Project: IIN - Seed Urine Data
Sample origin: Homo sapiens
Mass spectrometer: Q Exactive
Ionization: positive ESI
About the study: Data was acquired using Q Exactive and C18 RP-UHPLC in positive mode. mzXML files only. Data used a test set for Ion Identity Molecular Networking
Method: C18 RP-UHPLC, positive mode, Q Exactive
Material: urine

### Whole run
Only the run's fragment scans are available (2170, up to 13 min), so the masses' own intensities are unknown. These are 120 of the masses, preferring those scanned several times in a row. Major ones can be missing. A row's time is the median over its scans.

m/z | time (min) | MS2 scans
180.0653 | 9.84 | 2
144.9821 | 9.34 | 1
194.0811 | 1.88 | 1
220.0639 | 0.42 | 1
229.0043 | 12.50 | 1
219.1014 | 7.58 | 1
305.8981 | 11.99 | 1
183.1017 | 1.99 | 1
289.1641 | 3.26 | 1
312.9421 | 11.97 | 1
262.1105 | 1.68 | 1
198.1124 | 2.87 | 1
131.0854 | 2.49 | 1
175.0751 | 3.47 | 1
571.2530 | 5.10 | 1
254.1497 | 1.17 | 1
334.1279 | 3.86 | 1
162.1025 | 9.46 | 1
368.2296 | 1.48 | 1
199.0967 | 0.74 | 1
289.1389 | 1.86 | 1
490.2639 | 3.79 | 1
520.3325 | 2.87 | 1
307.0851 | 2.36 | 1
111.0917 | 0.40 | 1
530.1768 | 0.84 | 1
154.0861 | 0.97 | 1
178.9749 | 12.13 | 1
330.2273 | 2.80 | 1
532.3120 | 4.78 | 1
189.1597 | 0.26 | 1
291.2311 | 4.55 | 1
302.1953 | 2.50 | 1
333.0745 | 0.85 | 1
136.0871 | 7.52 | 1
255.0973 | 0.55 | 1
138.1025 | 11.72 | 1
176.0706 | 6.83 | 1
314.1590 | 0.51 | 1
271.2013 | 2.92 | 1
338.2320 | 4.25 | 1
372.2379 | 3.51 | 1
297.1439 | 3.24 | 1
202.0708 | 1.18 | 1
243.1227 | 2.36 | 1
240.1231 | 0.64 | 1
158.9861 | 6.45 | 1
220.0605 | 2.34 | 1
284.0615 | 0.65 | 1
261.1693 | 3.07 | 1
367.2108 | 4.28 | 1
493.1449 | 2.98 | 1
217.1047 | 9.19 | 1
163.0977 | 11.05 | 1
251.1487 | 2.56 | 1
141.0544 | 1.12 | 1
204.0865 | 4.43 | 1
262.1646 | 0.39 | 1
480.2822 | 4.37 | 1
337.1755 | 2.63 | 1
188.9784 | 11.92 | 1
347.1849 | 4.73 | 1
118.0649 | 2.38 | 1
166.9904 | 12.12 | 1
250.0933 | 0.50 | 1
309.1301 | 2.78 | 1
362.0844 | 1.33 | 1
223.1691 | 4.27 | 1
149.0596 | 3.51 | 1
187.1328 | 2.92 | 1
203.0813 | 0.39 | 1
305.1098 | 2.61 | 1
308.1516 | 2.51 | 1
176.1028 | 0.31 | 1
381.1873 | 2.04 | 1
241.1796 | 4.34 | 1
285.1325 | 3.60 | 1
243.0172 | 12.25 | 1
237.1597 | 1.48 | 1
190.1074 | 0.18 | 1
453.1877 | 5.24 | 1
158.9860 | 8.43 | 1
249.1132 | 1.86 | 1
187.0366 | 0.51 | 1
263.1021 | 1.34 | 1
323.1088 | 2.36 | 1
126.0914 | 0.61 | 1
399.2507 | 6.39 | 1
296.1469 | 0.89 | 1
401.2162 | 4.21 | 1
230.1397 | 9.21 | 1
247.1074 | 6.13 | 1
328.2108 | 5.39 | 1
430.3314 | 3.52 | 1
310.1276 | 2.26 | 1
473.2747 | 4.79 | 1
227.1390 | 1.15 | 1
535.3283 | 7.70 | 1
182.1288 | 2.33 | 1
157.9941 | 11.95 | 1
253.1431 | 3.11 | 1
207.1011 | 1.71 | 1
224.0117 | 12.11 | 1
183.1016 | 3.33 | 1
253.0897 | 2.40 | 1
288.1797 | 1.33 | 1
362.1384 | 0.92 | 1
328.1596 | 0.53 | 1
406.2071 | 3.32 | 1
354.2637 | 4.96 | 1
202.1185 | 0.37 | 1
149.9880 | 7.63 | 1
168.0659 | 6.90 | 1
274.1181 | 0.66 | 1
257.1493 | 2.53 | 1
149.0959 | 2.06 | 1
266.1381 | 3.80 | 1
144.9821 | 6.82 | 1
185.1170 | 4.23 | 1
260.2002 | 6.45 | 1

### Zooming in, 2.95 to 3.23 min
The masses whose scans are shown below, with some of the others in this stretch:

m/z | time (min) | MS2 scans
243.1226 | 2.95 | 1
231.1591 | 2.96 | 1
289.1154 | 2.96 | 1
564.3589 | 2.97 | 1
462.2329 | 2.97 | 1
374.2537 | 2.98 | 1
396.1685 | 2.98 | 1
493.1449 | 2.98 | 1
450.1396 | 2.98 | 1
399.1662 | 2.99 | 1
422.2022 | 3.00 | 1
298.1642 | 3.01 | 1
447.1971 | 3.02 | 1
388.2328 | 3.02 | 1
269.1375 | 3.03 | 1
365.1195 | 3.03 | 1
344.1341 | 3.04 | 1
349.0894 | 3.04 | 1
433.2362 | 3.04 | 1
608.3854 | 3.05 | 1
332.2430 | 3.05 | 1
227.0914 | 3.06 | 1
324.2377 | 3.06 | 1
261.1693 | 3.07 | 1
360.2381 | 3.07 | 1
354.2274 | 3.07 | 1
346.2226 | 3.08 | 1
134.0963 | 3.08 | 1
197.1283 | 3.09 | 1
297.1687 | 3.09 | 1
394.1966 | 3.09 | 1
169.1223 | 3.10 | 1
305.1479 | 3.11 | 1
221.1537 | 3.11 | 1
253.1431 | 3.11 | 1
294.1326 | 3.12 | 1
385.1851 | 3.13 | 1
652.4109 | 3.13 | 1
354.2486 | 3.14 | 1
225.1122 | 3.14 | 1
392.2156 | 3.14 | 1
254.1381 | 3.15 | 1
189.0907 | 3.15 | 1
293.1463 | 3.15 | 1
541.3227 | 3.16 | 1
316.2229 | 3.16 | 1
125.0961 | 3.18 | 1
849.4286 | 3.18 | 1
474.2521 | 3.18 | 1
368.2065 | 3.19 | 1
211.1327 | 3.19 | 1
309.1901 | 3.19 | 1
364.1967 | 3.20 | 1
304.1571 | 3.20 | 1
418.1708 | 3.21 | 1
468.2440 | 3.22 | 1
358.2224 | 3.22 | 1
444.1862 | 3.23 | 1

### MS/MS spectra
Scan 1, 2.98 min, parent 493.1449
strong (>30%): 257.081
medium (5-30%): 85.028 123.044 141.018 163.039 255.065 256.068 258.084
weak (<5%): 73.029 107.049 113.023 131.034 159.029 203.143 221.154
Tentative formulas, best first: C22H25N2O11+ 0.33. Low-mass fragments fit 85.028 C4H5O2+.

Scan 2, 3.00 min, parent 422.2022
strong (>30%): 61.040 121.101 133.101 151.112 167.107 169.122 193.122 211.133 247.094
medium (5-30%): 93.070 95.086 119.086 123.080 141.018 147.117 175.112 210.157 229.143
Tentative composition C18H32NO10+. This ion alone may not settle the call.
Fragment ions:
- 93.070 C7H9+
- 95.086 C7H11+
- 119.086 C9H11+
- 121.101 C9H13+
- 123.080 C8H11O+
- 133.101 C10H13+
- 141.018 C6H5O4+
- 147.117 C11H15+
- 151.112 C10H15O+
- 167.107 C10H15O2+
- 169.122 C10H17O2+
- 175.112 C12H15O+
- 193.122 C12H17O2+
- 211.133 C12H19O3+
- 229.143 C12H21O4+

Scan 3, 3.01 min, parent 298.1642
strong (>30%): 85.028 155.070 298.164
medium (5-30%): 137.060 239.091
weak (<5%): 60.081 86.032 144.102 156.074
Tentative composition C15H24NO5+. This ion alone may not settle the call.
Fragment ions:
- 60.081 C3H10N+
- 85.028 C4H5O2+
- 137.060 C8H9O2+
- 155.070 C8H11O3+
- 239.091 C12H15O5+ (C3H9N lost)
- 298.164 C15H24NO5+ (precursor)

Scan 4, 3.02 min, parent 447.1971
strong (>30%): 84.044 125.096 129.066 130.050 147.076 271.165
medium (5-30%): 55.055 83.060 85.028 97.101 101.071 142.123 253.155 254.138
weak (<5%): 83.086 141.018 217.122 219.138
Likely formula C19H30N2O10 ([M+H]+, ion C19H31N2O10+).
Fragment ions:
- 55.055 C4H7+
- 83.060 C4H7N2+
- 83.086 C6H11+
- 84.044 C4H6NO+
- 85.028 C4H5O2+
- 97.101 C7H13+
- 101.071 C4H9N2O+
- 125.096 C8H13O+
- 129.066 C5H9N2O2+
- 130.050 C5H8NO3+
- 142.123 C8H16NO+
- 147.076 C5H11N2O3+
- 253.155 C13H21N2O3+
- 254.138 C13H20NO4+
- 271.165 C13H23N2O4+

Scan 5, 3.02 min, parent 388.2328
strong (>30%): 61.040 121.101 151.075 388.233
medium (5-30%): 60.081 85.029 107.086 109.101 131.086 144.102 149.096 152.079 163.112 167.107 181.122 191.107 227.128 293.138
Composition C19H34NO7+; not identified further. Class: Fatty Acyls.
Fragment ions:
- 60.081 C3H10N+
- 85.029 C4H5O2+
- 107.086 C8H11+
- 109.101 C8H13+
- 121.101 C9H13+
- 131.086 C10H11+
- 144.102 C7H14NO2+
- 149.096 C10H13O+
- 151.075 C9H11O2+
- 163.112 C11H15O+
- 167.107 C10H15O2+
- 181.122 C11H17O2+
- 191.107 C12H15O2+
- 227.128 C12H19O4+
- 293.138 C16H21O5+
- 388.233 C19H34NO7+ (precursor)

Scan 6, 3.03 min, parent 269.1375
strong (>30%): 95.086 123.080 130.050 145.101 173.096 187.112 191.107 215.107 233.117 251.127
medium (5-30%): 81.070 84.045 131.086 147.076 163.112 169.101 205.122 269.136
Tentative composition C14H21O5+. A better scan would help confirm this.
Fragment ions:
- 81.070 C6H9+
- 95.086 C7H11+
- 123.080 C8H11O+
- 131.086 C10H11+
- 145.101 C11H13+
- 163.112 C11H15O+
- 169.101 C13H13+
- 173.096 C12H13O+
- 187.112 C13H15O+
- 191.107 C12H15O2+ (C2H6O3 lost)
- 205.122 C13H17O2+ (CH2O2 + H2O lost)
- 215.107 C14H15O2+ (3 H2O lost)
- 233.117 C14H17O3+ (2 H2O lost)
- 251.127 C14H19O4+ (H2O lost)
- 269.136 C14H21O5+ (precursor)

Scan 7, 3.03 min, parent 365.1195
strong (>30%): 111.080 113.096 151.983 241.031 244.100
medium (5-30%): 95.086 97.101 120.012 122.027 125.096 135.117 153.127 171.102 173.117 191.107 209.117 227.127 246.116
Likely formula C14H24N2O5S2 ([M+H]+, ion C14H25N2O5S2+).
Fragment ions:
- 95.086 C7H11+
- 97.101 C7H13+
- 111.080 C7H11O+
- 113.096 C7H13O+
- 120.012 C3H6NO2S+
- 122.027 C3H8NO2S+
- 125.096 C8H13O+
- 135.117 C10H15+
- 151.983 C3H6NO2S2+
- 153.127 C10H17O+
- 171.102 C9H15O3+
- 173.117 C9H17O3+
- 191.107 C12H15O2+
- 209.117 C12H17O3+
- 227.127 C12H19O4+
- 241.031 C6H13N2O4S2+
- 244.100 C11H18NO3S+
- 246.116 C11H20NO3S+

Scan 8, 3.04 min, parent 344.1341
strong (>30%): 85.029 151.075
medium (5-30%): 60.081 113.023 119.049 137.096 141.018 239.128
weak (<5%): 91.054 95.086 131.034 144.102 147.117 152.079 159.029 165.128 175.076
[M+NH4]+ of C15H18O8; a weak lead is 4-vinylguaiacol glucuronide, C=Cc1ccc(OC2OC(C(=O)O)C(O)C(O)C2O)c(OC)c1 or something close to it.
Fragment ions:
- 85.029 C4H5O2+
- 91.054 C7H7+
- 113.023 C5H5O3+
- 119.049 C8H7O+
- 137.096 C9H13O+
- 141.018 C6H5O4+
- 151.075 C9H11O2+
- 159.029 C6H7O5+
- 239.128 C13H19O4+
Candidates for C15H18O8 [M+NH4]+, with the chance of each:
- 4-vinylguaiacol glucuronide, C=Cc1ccc(OC2OC(C(=O)O)C(O)C(O)C2O)c(OC)c1 (0.22)
- not listed (0.78)

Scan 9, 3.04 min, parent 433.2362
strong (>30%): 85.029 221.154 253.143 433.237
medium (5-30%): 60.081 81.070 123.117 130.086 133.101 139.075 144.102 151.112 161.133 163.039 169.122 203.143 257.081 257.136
Likely formula C20H36N2O6S ([M+H]+, ion C20H37N2O6S+). A better scan would help confirm this.
Fragment ions:
- 60.081 C3H10N+
- 81.070 C6H9+
- 85.029 C4H5O2+
- 123.117 C9H15+
- 130.086 C6H12NO2+
- 133.101 C10H13+
- 139.075 C8H11O2+
- 144.102 C7H14NO2+
- 151.112 C10H15O+
- 161.133 C12H17+
- 163.039 C9H7O3+
- 169.122 C10H17O2+
- 203.143 C14H19O+
- 221.154 C14H21O2+
- 253.143 C14H21O4+
- 257.081 C7H17N2O6S+
- 257.136 C17H21S+
- 433.237 C20H37N2O6S+ (precursor)
Candidates for C20H36N2O6S [M+H]+, with the chance of each:
- CCCCCC=CC(CC(=O)OC(CC(=O)[O-])C[N+](C)(C)C)SCC(N)C(=O)O (in silico) (0.12)
- CCCCCC=CC(CC(=O)OC(CCC(=O)[O-])[N+](C)(C)C)SCC(N)C(=O)O (in silico) (0.03)
- not listed (0.85)

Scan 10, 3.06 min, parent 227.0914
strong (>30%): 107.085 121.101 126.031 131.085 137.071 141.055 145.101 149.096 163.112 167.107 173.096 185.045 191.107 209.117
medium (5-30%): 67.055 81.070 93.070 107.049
Likely formula C11H14O5 ([M+H]+, ion C11H15O5+).
Fragment ions:
- 67.055 C5H7+
- 81.070 C6H9+
- 93.070 C7H9+
- 107.049 C7H7O+
- 107.085 C8H11+
- 121.101 C9H13+
- 126.031 C6H6O3+•
- 131.085 C10H11+ (CH4O5 lost)
- 141.055 C7H9O3+ (C4H6O2 lost)
- 149.096 C10H13O+ (CH2O4 lost)
- 185.045 C8H9O5+ (C3H6 lost)

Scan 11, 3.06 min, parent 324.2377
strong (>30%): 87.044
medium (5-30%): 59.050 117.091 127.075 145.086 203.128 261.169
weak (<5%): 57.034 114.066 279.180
Tentative composition C15H34NO6+.
Fragment ions:
- 59.050 C3H7O+
- 87.044 C4H7O2+
- 117.091 C6H13O2+
- 127.075 C7H11O2+
- 145.086 C7H13O3+
- 261.169 C13H25O5+
- 279.180 C13H27O6+ (C2H7N lost)

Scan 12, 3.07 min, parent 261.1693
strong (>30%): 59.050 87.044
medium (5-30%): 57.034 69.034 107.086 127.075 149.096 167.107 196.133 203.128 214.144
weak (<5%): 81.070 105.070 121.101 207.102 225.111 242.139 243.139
Tentative composition C13H25O5+.
Fragment ions:
- 57.034 C3H5O+
- 59.050 C3H7O+
- 69.034 C4H5O+
- 87.044 C4H7O2+
- 107.086 C8H11+
- 127.075 C7H11O2+
- 149.096 C10H13O+
- 167.107 C10H15O2+
- 203.128 C10H19O4+ (C3H6O lost)

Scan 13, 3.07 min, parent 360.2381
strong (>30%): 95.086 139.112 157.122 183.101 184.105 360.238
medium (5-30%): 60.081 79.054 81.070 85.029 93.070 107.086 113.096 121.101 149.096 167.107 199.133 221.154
Tentatively the lipid CAR 11:1;O2 (C18H33NO6, [M+H]+).
Fragment ions:
- 60.081 C3H10N+
- 79.054 C6H7+
- 81.070 C6H9+
- 85.029 C4H5O2+
- 93.070 C7H9+
- 95.086 C7H11+
- 107.086 C8H11+
- 113.096 C7H13O+
- 121.101 C9H13+
- 139.112 C9H15O+
- 149.096 C10H13O+
- 157.122 C9H17O2+
- 167.107 C10H15O2+
- 183.101 C10H15O3+
- 199.133 C11H19O3+
- 360.238 C18H34NO6+ (precursor)

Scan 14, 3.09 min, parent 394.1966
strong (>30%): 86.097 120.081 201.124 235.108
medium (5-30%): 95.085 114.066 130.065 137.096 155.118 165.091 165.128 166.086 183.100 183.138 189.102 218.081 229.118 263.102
[M+H]+ of C19H27N3O6; a weak lead is Leu-Phe-Asp, CC(C)CC(N)C(=O)NC(Cc1ccccc1)C(=O)NC(CC(=O)O)C(=O)O or something close to it.
Fragment ions:
- 86.097 C5H12N+
- 95.085 C7H11+
- 114.066 C4H8N3O+
- 120.081 C8H10N+
- 130.065 C9H8N+
- 137.096 C9H13O+
- 155.118 C8H15N2O+
- 165.091 C10H13O2+
- 165.128 C11H17O+
- 166.086 C9H12NO2+
- 183.138 C11H19O2+
- 189.102 C11H13N2O+
- 201.124 C9H17N2O3+
- 218.081 C12H12NO3+
- 229.118 C10H17N2O4+
- 235.108 C12H15N2O3+
- 263.102 C13H15N2O4+

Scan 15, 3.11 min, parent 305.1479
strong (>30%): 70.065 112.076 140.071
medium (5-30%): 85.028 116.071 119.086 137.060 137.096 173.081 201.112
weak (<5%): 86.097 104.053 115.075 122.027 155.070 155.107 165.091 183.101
Tentative formulas, best first: C16H21N2O4+ 0.13. Low-mass fragments fit 119.086 C9H11+, 116.071 C5H10NO2+, 85.028 C4H5O2+, 70.065 C4H8N+. Commonly read as 70.065 (proline immonium), though other structures fit.

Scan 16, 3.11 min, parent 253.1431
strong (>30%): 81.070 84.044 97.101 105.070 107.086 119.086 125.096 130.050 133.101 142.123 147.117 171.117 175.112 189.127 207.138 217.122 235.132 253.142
Likely formula C14H20O4 ([M+H]+, ion C14H21O4+).
Fragment ions:
- 81.070 C6H9+
- 97.101 C7H13+
- 105.070 C8H9+
- 107.086 C8H11+
- 119.086 C9H11+
- 125.096 C8H13O+
- 133.101 C10H13+
- 147.117 C11H15+
- 171.117 C13H15+
- 175.112 C12H15O+ (C2H6O3 lost)
- 189.127 C13H17O+ (CH2O2 + H2O lost)
- 207.138 C13H19O2+ (CH2O2 lost)
- 217.122 C14H17O2+ (2 H2O lost)
- 235.132 C14H19O3+ (H2O lost)
- 253.142 C14H21O4+ (precursor)

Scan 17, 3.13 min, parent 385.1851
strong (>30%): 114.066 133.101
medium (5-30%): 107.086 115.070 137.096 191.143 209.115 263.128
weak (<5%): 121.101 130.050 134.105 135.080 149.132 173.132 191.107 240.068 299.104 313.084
Likely formula C19H28O8 ([M+H]+, ion C19H29O8+).

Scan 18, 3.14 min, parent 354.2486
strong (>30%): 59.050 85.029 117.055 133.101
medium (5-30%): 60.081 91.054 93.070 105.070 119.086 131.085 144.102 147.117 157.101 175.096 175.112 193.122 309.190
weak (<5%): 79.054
Tentative formulas, best first: C16H36NO7+ 0.81. Assuming C16H36NO7+: peaks explained: 309.190 C14H29O7+, 193.122 C12H17O2+, 175.112 C12H15O+, 175.096 C8H15O4+, 157.101 C12H13+, 147.117 C11H15+, 133.101 C10H13+, 131.085 C10H11+, 119.086 C9H11+, 117.055 C5H9O3+, 105.070 C8H9+, 93.070 C7H9+, 91.054 C7H7+, 85.029 C4H5O2+, 79.054 C6H7+, 59.050 C3H7O+.

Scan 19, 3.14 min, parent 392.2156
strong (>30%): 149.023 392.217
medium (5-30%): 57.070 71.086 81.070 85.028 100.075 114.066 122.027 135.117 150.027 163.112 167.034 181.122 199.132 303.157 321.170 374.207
Tentative formulas, best first: C20H30N3O5+ 0.25. Low-mass fragments fit 135.117 C10H15+, 85.028 C4H5O2+, 81.070 C6H9+, 71.086 C5H11+, 57.070 C4H9+.

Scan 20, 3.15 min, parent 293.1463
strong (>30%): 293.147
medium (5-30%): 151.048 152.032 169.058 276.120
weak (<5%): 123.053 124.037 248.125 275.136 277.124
Tentatively the lipid FA 8:1 amide of glutamine (C13H22N2O4, [M+Na]+).
Fragment ions:
- 123.053 C4H8N2NaO+
- 124.037 C4H7NNaO2+
- 151.048 C5H8N2NaO2+
- 152.032 C5H7NNaO3+
- 169.058 C5H10N2NaO3+
- 248.125 C12H19NNaO3+ (CH3NO lost)
- 275.136 C13H20N2NaO3+ (H2O lost)
- 276.120 C13H19NNaO4+ (NH3 lost)
- 293.147 C13H22N2NaO4+ (precursor)

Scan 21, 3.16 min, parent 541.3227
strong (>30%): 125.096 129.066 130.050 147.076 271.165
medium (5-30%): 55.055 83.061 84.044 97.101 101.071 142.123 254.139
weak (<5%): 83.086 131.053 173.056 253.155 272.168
Elutes with scan 20, and the two masses fit one molecule, C13H22N2O4, as [M+Na]+ there and [2M+H]+ here. The ion is then C26H45N4O8+.
Fragment ions:
- 55.055 C4H7+
- 83.061 C4H7N2+
- 84.044 C4H6NO+
- 97.101 C7H13+
- 101.071 C4H9N2O+
- 125.096 C8H13O+
- 129.066 C5H9N2O2+
- 130.050 C5H8NO3+
- 142.123 C8H16NO+
- 147.076 C5H11N2O3+
- 254.139 C13H20NO4+
- 271.165 C13H23N2O4+

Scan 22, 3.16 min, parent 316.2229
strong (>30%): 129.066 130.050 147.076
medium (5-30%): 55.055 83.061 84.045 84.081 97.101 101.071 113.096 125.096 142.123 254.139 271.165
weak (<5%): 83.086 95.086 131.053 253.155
Likely formula C15H26N2O4 ([M+NH4]+, ion C15H30N3O4+).
Fragment ions:
- 55.055 C4H7+
- 83.061 C4H7N2+
- 84.045 C4H6NO+
- 84.081 C5H10N+
- 97.101 C7H13+
- 101.071 C4H9N2O+
- 113.096 C7H13O+
- 125.096 C8H13O+
- 129.066 C5H9N2O2+
- 130.050 C5H8NO3+
- 142.123 C8H16NO+
- 147.076 C5H11N2O3+
- 271.165 C13H23N2O4+ (C2H7N lost)

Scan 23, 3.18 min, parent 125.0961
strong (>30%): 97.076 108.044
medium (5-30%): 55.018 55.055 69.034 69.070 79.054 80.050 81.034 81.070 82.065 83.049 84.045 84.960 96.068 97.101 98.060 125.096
Composition C8H13O+; not identified further.

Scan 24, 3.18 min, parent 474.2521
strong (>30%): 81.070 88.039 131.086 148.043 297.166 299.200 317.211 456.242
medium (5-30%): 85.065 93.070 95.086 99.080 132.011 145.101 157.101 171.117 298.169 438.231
Likely formula C23H39NO7S ([M+H]+, ion C23H40NO7S+).
Fragment ions:
- 81.070 C6H9+
- 85.065 C5H9O+
- 88.039 C3H6NO2+
- 93.070 C7H9+
- 95.086 C7H11+
- 99.080 C6H11O+
- 131.086 C10H11+
- 132.011 C4H6NO2S+
- 145.101 C11H13+
- 148.043 C5H10NO2S+
- 157.101 C12H13+
- 171.117 C13H15+
- 297.166 C20H25S+
- 299.200 C20H27O2+
- 317.211 C20H29O3+
- 438.231 C23H36NO5S+ (2 H2O lost)
- 456.242 C23H38NO6S+ (H2O lost)

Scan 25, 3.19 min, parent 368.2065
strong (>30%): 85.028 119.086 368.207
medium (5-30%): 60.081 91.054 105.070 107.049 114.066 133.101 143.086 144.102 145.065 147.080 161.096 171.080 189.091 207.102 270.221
Tentatively the lipid CAR 12:4;O2 (C19H29NO6, [M+H]+).
Fragment ions:
- 60.081 C3H10N+
- 85.028 C4H5O2+
- 91.054 C7H7+
- 105.070 C8H9+
- 107.049 C7H7O+
- 119.086 C9H11+
- 133.101 C10H13+
- 143.086 C11H11+
- 144.102 C7H14NO2+
- 145.065 C10H9O+
- 147.080 C10H11O+
- 161.096 C11H13O+
- 171.080 C12H11O+
- 189.091 C12H13O2+
- 207.102 C12H15O3+
- 368.207 C19H30NO6+ (precursor)

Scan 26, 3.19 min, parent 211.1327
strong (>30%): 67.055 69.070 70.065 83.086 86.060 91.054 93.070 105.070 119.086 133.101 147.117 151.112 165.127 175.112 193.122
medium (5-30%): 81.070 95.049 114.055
Neutral losses: H2O to 193.122, 2 H2O to 175.112, CH2O2 to 165.127, CH2O2 + H2O to 147.117. Low-mass fragments fit 151.112 C10H15O+, 147.117 C11H15+, 133.101 C10H13+, 119.086 C9H11+, 105.070 C8H9+, 93.070 C7H9+, 91.054 C7H7+, 83.086 C6H11+, 81.070 C6H9+, 69.070 C5H9+, 67.055 C5H7+. Commonly read as 91.054 (benzyl or tropylium), though other structures fit.

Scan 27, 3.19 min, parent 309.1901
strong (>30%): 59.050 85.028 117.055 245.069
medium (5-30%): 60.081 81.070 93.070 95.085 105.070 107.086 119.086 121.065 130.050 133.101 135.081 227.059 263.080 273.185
Likely formula C14H28O7 ([M+H]+, ion C14H29O7+). A better scan would help confirm this.
Fragment ions:
- 59.050 C3H7O+
- 81.070 C6H9+
- 85.028 C4H5O2+
- 93.070 C7H9+
- 95.085 C7H11+
- 105.070 C8H9+
- 107.086 C8H11+
- 117.055 C5H9O3+
- 119.086 C9H11+
- 121.065 C8H9O+
- 133.101 C10H13+
- 135.081 C9H11O+
Candidates for C14H28O7 [M+H]+, with the chance of each:
- CC(CO)OCC(C)OCC(C)OCC(C)OCC(=O)O (0.18)
- CC(O)COC(C)COC(C)COC(C)COC(=O)CO (in silico) (0.05)
- not listed (0.77)

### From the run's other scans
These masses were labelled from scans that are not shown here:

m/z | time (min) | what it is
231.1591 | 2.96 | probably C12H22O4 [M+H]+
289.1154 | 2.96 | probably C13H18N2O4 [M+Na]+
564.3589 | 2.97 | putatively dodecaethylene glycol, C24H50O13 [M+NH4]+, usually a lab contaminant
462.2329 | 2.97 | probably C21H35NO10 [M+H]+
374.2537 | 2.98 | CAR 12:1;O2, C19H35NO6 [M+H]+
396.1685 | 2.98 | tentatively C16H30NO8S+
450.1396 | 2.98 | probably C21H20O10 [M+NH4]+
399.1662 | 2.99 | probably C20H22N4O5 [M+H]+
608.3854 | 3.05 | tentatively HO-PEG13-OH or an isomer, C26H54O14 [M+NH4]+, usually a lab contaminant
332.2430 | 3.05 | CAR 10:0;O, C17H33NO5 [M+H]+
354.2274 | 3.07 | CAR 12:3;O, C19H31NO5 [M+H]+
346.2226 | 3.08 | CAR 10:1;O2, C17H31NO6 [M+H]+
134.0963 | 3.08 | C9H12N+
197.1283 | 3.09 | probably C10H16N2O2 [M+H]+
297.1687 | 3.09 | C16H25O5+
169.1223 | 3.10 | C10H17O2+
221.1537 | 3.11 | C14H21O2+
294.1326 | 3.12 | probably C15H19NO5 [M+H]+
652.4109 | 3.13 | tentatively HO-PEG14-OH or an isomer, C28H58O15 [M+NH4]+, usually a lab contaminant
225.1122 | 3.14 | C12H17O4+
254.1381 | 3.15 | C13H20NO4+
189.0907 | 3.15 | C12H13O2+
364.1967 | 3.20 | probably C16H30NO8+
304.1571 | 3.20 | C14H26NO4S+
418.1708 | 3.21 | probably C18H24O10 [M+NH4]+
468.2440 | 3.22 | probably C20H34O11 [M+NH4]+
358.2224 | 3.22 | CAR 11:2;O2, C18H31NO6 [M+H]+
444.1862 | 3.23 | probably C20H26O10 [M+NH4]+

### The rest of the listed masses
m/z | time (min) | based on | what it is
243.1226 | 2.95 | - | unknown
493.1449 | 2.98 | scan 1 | unknown
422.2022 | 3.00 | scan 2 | tentatively C18H32NO10+
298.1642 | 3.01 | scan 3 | tentatively C15H24NO5+
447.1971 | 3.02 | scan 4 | probably C19H30N2O10 [M+H]+
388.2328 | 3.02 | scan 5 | C19H34NO7+
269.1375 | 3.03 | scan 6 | tentatively C14H21O5+
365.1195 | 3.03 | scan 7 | probably C14H24N2O5S2 [M+H]+
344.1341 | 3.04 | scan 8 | tentatively 4-vinylguaiacol glucuronide or an isomer, C15H18O8 [M+NH4]+
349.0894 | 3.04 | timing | probably [M+Na]+ of the molecule that gives 344.1341 (tentatively 4-vinylguaiacol glucuronide or an isomer)
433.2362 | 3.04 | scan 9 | probably C20H36N2O6S [M+H]+
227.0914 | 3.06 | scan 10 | probably C11H14O5 [M+H]+
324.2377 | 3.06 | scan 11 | tentatively C15H34NO6+
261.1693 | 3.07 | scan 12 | tentatively C13H25O5+
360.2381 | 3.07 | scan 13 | tentatively CAR 11:1;O2, C18H33NO6 [M+H]+
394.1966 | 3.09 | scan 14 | tentatively Leu-Phe-Asp or an isomer, C19H27N3O6 [M+H]+
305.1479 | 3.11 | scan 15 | unknown
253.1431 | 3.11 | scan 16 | probably C14H20O4 [M+H]+
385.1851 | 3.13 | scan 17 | probably C19H28O8 [M+H]+
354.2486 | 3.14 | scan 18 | unknown
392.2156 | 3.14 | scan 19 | unknown
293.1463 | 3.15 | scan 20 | tentatively FA 8:1 amide of glutamine, C13H22N2O4 [M+Na]+
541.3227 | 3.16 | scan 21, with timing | probably [2M+H]+ of the molecule that gives 293.1463 (tentatively FA 8:1 amide of glutamine)
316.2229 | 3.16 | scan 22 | probably C15H26N2O4 [M+NH4]+
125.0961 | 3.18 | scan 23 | probably C8H13O+
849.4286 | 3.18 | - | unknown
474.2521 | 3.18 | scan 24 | probably C23H39NO7S [M+H]+
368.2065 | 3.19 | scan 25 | tentatively CAR 12:4;O2, C19H29NO6 [M+H]+
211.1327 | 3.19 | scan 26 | unknown
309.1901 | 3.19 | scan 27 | probably C14H28O7 [M+H]+

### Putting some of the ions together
- At 3.04 min, 2 masses probably come from one molecule, tentatively 4-vinylguaiacol glucuronide or an isomer (C15H18O8): 344.1341 [M+NH4]+ and 349.0894 [M+Na]+.
- At 3.15 min, 2 masses probably come from one molecule, tentatively FA 8:1 amide of glutamine (C13H22N2O4): 293.1463 [M+Na]+ and 541.3227 [2M+H]+.